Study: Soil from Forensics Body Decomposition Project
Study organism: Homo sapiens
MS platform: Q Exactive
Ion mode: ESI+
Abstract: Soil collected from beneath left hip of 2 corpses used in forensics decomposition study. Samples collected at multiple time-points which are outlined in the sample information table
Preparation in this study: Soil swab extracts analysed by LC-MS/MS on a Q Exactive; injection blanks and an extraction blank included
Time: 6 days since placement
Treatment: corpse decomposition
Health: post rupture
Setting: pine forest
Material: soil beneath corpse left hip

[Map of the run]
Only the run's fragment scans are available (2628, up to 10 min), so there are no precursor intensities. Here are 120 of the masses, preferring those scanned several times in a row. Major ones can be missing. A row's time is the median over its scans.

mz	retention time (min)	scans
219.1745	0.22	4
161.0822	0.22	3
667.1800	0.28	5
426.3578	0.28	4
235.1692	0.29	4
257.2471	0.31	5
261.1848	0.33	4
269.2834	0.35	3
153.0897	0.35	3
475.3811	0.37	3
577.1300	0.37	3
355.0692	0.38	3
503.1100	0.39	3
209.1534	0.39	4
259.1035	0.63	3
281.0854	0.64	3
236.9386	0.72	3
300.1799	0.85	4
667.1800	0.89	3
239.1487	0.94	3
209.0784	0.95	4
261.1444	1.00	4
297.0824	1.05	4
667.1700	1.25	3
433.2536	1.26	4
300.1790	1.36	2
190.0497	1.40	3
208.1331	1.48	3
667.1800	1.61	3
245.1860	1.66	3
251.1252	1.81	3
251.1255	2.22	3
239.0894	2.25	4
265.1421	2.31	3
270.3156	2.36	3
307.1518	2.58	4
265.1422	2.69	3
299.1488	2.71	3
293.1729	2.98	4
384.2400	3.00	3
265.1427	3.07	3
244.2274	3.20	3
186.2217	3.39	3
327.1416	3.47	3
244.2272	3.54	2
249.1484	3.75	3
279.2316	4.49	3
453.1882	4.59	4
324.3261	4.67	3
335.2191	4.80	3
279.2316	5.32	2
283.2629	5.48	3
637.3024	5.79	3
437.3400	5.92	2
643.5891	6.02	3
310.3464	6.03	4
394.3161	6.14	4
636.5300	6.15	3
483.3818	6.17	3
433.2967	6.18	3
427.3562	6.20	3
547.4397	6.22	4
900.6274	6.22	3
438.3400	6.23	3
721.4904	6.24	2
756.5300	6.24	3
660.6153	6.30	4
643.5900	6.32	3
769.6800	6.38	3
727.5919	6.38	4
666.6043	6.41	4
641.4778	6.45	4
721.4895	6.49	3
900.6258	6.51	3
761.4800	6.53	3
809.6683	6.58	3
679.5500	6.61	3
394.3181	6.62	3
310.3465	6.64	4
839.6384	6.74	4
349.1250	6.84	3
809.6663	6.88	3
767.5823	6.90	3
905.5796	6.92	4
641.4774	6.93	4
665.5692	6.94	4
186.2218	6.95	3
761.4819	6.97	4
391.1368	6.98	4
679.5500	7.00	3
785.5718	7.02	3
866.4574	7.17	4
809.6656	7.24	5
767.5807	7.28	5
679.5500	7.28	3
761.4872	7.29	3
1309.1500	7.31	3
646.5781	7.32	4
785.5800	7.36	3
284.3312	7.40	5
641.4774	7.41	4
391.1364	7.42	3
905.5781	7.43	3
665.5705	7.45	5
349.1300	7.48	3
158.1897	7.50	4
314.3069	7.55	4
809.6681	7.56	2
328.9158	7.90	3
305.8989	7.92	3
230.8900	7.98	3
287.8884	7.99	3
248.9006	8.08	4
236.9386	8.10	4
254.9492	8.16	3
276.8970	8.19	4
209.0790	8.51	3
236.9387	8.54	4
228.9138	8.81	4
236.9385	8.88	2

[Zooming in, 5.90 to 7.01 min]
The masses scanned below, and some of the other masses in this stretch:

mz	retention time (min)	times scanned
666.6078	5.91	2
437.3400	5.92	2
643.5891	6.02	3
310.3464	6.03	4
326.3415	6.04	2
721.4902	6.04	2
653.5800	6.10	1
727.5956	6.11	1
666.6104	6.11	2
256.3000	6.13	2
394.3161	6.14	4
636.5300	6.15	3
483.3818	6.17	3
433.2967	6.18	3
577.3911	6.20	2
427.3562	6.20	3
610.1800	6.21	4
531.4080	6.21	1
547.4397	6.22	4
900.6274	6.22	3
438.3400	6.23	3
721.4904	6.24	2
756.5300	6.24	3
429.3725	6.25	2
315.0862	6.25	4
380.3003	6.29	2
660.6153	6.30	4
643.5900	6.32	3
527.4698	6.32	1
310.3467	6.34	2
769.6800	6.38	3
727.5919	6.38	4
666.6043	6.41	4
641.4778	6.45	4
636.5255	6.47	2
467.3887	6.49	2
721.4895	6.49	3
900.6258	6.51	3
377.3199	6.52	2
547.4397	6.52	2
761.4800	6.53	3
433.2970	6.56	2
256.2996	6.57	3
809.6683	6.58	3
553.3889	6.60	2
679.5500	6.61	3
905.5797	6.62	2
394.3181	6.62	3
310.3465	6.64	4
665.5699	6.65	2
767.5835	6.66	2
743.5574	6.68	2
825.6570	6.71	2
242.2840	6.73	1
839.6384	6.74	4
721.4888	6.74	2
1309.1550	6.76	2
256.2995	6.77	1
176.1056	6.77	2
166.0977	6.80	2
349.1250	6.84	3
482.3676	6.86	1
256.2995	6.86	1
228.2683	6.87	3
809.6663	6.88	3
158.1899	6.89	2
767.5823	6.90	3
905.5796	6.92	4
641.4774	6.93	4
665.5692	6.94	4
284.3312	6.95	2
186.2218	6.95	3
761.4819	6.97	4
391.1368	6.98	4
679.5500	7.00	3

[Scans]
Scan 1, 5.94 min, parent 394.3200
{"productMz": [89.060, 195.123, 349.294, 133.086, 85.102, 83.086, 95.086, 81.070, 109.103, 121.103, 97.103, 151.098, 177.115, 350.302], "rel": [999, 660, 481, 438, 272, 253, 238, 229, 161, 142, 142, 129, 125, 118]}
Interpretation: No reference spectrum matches. Formula: undetermined. Fragments with one fitting formula: 95.086 C7H11+, 89.060 C4H9O2+, 83.086 C6H11+, 81.070 C6H9+.

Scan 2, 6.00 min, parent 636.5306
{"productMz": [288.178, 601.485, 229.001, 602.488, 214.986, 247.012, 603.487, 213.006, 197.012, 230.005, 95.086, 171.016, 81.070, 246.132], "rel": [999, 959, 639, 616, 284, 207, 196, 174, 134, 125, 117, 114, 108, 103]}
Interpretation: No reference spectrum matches. Formula: undetermined. Fragments with one fitting formula: 95.086 C7H11+, 81.070 C6H9+.

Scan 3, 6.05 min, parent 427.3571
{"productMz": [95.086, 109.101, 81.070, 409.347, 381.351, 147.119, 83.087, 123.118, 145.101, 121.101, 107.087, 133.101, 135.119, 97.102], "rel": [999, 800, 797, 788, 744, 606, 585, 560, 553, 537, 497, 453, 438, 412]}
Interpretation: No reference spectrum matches. Ranked ion formulas (unconfirmed): C29H47O2+, score 0.89. If C29H47O2+: assigned ions: 409.347 C29H45O+, 381.351 C28H45+, 145.101 C11H13+, 133.101 C10H13+, 121.101 C9H13+, 109.101 C8H13+, 97.102 C7H13+, 95.086 C7H11+, 81.070 C6H9+. Mass differences fit H2O to 409.347, CH2O2 to 381.351.

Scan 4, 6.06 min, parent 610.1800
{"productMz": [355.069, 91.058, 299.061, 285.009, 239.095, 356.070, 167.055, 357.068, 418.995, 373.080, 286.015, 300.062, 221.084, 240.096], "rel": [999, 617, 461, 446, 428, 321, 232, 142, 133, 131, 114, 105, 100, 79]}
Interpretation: Likely siloxane background ion.

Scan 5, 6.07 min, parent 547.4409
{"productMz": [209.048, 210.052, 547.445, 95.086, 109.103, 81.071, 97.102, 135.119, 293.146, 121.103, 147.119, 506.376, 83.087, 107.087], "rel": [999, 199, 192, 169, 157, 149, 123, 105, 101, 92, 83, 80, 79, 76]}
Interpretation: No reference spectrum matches. Formula: undetermined. Fragments with one fitting formula: 97.102 C7H13+, 95.086 C7H11+.

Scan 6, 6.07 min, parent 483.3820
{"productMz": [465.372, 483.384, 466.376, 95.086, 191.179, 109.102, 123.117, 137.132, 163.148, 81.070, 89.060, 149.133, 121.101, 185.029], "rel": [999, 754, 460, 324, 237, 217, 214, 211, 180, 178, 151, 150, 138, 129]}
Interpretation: C32H51O3+; most likely C32H50O3 as [M+H]+. No structure assigned.
Chance of each structure for C32H50O3 [M+H]+: C=C(C)C1CCC2(C=CC(=O)O)CCC3(C)C(CCC4C5(C)CCC(O)C(C)(C)C5CCC43C)C12: 10%; CCC(=O)C12CCC3(C)C(CCC4C5(C)CCC(O)C(C)(C)C5CCC43C)C1=C(C(C)C)C(=O)C2: 4%; none of these: 86%
Peak formulas, by exact mass: 81.070 = C6H9+; 95.086 = C7H11+; 109.102 = C8H13+; 121.101 = C9H13+; 123.117 = C9H15+; 137.132 = C10H17+; 149.133 = C11H17+; 163.148 = C12H19+; 191.179 = C14H23+; 465.372 = C32H49O2+ loss of H2O; 483.384 = precursor

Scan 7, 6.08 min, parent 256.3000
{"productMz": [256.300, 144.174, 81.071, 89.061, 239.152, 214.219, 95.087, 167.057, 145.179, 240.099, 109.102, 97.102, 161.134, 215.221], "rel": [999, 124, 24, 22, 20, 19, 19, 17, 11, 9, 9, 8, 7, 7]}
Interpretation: The ion is C17H38N+.
Peak formulas, by exact mass: 97.102 = C7H13+; 144.174 = C9H22N+; 256.300 = precursor

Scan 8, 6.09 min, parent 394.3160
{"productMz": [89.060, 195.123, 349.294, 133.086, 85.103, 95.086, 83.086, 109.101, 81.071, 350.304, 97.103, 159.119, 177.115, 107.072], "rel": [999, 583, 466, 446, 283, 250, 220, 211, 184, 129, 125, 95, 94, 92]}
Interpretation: C20H44NO6+; most likely C20H40O6 as [M+NH4]+. No structure assigned.
Chance of each structure for C20H40O6 [M+NH4]+: CCCCCCCCCCCOCCOCCOCCOCCOC=O (in silico): 11%; CCCCCCCCC=COCCOCCOCCOCCOCCO (in silico): 3%; none of these: 86%
Peak formulas, by exact mass: 81.071 = C6H9+; 83.086 = C6H11+; 89.060 = C4H9O2+; 95.086 = C7H11+; 109.101 = C8H13+; 133.086 = C6H13O3+; 195.123 = C8H19O5+; 349.294 = C19H41O5+ loss of CH3NO

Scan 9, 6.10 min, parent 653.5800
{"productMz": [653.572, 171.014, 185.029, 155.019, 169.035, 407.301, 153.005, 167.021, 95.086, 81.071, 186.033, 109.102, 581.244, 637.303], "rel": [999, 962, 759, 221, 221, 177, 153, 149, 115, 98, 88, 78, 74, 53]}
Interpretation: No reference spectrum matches. Formula: undetermined. Fragments with one fitting formula: 109.102 C8H13+, 95.086 C7H11+, 81.071 C6H9+.

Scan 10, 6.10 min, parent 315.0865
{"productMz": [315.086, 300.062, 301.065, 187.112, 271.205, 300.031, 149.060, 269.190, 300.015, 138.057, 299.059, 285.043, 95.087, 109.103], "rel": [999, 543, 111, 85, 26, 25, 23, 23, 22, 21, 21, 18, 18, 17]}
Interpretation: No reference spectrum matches. Ranked ion formulas (unconfirmed): C17H15O6+, score 0.59. The first would be C17H14O6 as [M+H]+.

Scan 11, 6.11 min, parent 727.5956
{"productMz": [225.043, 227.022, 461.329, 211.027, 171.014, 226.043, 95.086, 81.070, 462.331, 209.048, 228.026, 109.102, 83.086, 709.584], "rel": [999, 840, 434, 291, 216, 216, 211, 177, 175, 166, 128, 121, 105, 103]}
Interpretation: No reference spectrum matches. Formula: undetermined. Mass differences fit H2O to 709.584. Fragments with one fitting formula: 109.102 C8H13+, 95.086 C7H11+, 83.086 C6H11+, 81.070 C6H9+.

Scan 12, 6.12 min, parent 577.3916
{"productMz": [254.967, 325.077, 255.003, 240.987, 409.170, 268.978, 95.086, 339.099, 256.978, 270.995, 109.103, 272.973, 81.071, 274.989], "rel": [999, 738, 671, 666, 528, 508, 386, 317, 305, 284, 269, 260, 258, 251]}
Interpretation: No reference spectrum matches. Formula: undetermined. Fragments with one fitting formula: 95.086 C7H11+.

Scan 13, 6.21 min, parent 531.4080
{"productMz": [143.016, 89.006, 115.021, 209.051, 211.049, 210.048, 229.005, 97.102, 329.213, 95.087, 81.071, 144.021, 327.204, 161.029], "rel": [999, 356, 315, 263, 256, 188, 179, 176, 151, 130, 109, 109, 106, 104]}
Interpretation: Ion formula probably C30H59O5S+.
Peak formulas, by exact mass: 89.006 = C3H5OS+; 97.102 = C7H13+; 115.021 = C5H7OS+; 143.016 = C6H7O2S+; 329.213 = C18H33O3S+

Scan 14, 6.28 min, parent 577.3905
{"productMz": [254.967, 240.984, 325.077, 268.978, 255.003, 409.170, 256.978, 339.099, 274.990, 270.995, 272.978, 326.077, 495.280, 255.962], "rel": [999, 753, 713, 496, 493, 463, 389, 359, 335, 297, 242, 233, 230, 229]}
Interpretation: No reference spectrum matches. Formula: undetermined.

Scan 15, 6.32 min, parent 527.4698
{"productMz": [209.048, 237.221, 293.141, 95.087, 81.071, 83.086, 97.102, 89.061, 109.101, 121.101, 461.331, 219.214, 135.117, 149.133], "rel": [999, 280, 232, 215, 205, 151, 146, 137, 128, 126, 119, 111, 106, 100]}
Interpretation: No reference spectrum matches. Formula: undetermined. Fragments with one fitting formula: 149.133 C11H17+, 135.117 C10H15+, 121.101 C9H13+, 109.101 C8H13+, 97.102 C7H13+, 83.086 C6H11+, 81.071 C6H9+.

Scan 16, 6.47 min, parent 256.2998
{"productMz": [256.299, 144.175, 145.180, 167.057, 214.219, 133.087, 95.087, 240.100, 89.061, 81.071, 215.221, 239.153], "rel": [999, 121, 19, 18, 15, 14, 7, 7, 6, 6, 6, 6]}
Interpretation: The ion is C17H38N+. Class: Organonitrogen compounds.
Peak formulas, by exact mass: 144.175 = C9H22N+; 256.299 = precursor

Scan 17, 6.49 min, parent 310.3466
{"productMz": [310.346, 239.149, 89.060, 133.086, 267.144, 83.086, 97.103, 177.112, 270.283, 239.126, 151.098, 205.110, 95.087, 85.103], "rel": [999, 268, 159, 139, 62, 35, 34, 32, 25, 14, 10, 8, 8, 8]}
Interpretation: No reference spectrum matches. Formula: undetermined. Fragments with one fitting formula: 89.060 C4H9O2+, 83.086 C6H11+.

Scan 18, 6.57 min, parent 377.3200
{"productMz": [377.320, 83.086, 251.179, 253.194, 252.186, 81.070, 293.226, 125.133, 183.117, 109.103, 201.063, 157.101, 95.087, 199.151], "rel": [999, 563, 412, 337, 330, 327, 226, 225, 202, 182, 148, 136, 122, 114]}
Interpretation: The ion is C28H41+. Class: Steroids and steroid derivatives.
Chance of each structure: CC(C)C(C)C=CC(C)C1CCC2C3=CC=C4C=CCCC4(C)C3=CCC21C as [M+H]+: 10%; 1alpha-hydroxyvitamin D2, C=C1C(=CC=C2CCCC3(C)C2CCC3C(C)C=CC(C)C(C)C)CC(O)CC1O as [M+H-2H2O]+: 3%; none of these: 87%
Peak formulas, by exact mass: 81.070 = C6H9+; 83.086 = C6H11+; 125.133 = C9H17+; 157.101 = C12H13+; 183.117 = C14H15+; 251.179 = C19H23+; 253.194 = C19H25+; 293.226 = C22H29+ loss of C6H12; 377.320 = precursor

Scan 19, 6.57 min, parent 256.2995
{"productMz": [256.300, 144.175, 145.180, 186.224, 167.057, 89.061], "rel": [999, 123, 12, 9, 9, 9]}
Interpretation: The ion is C17H38N+. Class: Organonitrogen compounds.
Peak formulas, by exact mass: 144.175 = C9H22N+; 256.300 = precursor

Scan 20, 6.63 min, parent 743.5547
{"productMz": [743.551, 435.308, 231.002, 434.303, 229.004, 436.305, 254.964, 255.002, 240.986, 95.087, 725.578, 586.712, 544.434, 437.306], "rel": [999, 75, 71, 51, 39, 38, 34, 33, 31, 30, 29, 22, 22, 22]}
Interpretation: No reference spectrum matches. Formula: undetermined.

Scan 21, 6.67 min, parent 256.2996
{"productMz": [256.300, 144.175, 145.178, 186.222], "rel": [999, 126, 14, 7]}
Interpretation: The ion is C17H38N+. Class: Organonitrogen compounds.
Peak formulas, by exact mass: 144.175 = C9H22N+; 186.222 = C12H28N+ loss of C5H10; 256.300 = precursor

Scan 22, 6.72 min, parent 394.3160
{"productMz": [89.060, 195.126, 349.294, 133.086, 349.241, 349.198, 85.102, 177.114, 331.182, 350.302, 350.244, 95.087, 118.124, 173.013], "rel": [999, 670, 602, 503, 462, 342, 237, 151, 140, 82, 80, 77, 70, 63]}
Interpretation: The ion is C20H44NO6+. Class: Carboxylic acids and derivatives.
Peak formulas, by exact mass: 85.102 = C6H13+; 89.060 = C4H9O2+; 133.086 = C6H13O3+; 177.114 = C11H15NO+•; 195.126 = C11H17NO2+•; 349.294 = C19H41O5+ loss of CH3NO

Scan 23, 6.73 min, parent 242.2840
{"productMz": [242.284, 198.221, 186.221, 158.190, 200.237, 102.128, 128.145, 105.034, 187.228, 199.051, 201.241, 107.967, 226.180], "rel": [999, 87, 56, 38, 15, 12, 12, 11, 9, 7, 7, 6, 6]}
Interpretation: The ion is C16H36N+. Class: Organonitrogen compounds.
Peak formulas, by exact mass: 102.128 = C6H16N+; 158.190 = C10H24N+ loss of C6H12; 186.221 = C12H28N+ loss of C4H8; 198.221 = C13H28N+ loss of C3H8; 200.237 = C13H30N+ loss of C3H6; 242.284 = precursor

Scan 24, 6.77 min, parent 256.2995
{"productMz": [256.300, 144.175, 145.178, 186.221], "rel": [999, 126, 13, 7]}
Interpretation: The ion is C17H38N+. Class: Organonitrogen compounds.
Peak formulas, by exact mass: 144.175 = C9H22N+; 186.221 = C12H28N+ loss of C5H10; 256.300 = precursor

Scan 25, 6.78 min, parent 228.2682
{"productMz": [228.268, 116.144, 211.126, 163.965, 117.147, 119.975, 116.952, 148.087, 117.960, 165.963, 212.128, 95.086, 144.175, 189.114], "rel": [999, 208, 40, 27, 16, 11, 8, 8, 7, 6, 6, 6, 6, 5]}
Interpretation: The ion is C15H34N+.
Peak formulas, by exact mass: 116.144 = C7H18N+; 228.268 = precursor

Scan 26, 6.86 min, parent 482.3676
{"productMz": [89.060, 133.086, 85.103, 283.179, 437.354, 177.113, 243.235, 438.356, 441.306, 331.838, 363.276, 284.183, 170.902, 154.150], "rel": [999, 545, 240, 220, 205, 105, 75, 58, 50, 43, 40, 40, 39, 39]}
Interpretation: C24H52NO8+; most likely C24H48O8 as [M+NH4]+. No structure assigned. A better scan would help confirm this.
Peak formulas, by exact mass: 89.060 = C4H9O2+; 133.086 = C6H13O3+; 177.113 = C8H17O4+; 363.276 = C19H39O6+

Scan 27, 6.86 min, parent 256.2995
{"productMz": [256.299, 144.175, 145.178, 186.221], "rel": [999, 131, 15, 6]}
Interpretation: The ion is C17H38N+.
Peak formulas, by exact mass: 144.175 = C9H22N+; 186.221 = C12H28N+ loss of C5H10; 256.299 = precursor

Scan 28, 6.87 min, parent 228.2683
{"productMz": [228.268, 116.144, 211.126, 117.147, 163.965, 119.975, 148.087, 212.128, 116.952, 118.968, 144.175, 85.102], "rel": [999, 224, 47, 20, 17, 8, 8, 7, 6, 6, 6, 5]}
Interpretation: The ion is C15H34N+. Class: Organonitrogen compounds.
Peak formulas, by exact mass: 116.144 = C7H18N+; 228.268 = precursor

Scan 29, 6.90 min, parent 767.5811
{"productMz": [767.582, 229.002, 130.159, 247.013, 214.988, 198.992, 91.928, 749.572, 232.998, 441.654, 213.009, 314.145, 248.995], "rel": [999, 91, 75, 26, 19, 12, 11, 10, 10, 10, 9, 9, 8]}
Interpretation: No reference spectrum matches. Formula: undetermined. Mass differences fit H2O to 749.572. Fragments with one fitting formula: 130.159 C8H20N+.

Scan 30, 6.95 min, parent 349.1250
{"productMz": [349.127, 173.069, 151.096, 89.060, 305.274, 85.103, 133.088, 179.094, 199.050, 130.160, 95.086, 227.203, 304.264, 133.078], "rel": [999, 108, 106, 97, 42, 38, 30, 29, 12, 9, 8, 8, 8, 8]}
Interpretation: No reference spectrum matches. Formula: undetermined. Fragments with one fitting formula: 95.086 C7H11+, 89.060 C4H9O2+.

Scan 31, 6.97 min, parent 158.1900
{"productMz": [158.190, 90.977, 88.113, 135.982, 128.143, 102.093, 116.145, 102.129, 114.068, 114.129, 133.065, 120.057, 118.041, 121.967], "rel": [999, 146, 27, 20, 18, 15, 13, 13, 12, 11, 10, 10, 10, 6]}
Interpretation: Ion formula probably C10H24N+. The call may need more than this one scan.

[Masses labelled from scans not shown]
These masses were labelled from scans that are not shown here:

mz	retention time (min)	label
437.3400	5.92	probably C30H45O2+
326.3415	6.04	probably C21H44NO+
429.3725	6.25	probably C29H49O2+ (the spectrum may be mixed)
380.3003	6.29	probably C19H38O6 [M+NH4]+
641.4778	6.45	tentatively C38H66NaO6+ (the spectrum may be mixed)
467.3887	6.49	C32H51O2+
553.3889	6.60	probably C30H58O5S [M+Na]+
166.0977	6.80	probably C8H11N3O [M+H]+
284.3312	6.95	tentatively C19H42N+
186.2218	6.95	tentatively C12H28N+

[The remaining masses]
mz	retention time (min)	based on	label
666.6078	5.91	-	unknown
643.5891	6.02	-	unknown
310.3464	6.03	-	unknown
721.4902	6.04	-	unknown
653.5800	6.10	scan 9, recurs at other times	unknown (perhaps background, or a peak's tail)
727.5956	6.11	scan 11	unknown
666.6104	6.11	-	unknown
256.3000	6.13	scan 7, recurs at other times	C17H38N+ (perhaps background, or a peak's tail)
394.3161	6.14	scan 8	probably C20H40O6 [M+NH4]+
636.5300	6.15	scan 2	unknown
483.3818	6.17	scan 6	probably C32H50O3 [M+H]+
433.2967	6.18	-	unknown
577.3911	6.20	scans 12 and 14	unknown
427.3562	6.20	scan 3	unknown
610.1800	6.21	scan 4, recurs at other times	probably a siloxane background ion (perhaps background, or a peak's tail)
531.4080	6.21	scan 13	tentatively C30H59O5S+
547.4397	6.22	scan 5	unknown
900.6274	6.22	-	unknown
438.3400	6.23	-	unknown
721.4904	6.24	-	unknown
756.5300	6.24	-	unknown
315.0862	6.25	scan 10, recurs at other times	unknown (perhaps background, or a peak's tail)
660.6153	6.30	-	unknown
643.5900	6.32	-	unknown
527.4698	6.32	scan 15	unknown
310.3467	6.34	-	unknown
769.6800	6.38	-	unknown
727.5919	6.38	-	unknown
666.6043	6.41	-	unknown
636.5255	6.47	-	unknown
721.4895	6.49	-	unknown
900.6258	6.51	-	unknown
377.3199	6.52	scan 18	C28H41+
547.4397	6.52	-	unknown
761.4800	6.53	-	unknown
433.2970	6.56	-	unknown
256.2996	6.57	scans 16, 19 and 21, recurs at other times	C17H38N+ (perhaps background, or a peak's tail)
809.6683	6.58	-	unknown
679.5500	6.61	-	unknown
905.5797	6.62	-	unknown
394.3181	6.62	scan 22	C20H44NO6+
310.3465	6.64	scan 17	unknown
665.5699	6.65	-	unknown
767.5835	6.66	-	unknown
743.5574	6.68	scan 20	unknown
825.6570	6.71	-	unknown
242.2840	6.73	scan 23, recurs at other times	C16H36N+ (perhaps background, or a peak's tail)
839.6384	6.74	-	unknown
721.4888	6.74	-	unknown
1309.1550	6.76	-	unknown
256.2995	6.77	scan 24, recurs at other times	C17H38N+ (perhaps background, or a peak's tail)
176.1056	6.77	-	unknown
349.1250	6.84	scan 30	unknown
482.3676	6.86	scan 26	probably C24H48O8 [M+NH4]+
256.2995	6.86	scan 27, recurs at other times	C17H38N+ (perhaps background, or a peak's tail)
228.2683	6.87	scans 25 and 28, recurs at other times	C15H34N+ (perhaps background, or a peak's tail)
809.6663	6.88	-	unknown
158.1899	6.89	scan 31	tentatively C10H24N+
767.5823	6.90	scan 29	unknown
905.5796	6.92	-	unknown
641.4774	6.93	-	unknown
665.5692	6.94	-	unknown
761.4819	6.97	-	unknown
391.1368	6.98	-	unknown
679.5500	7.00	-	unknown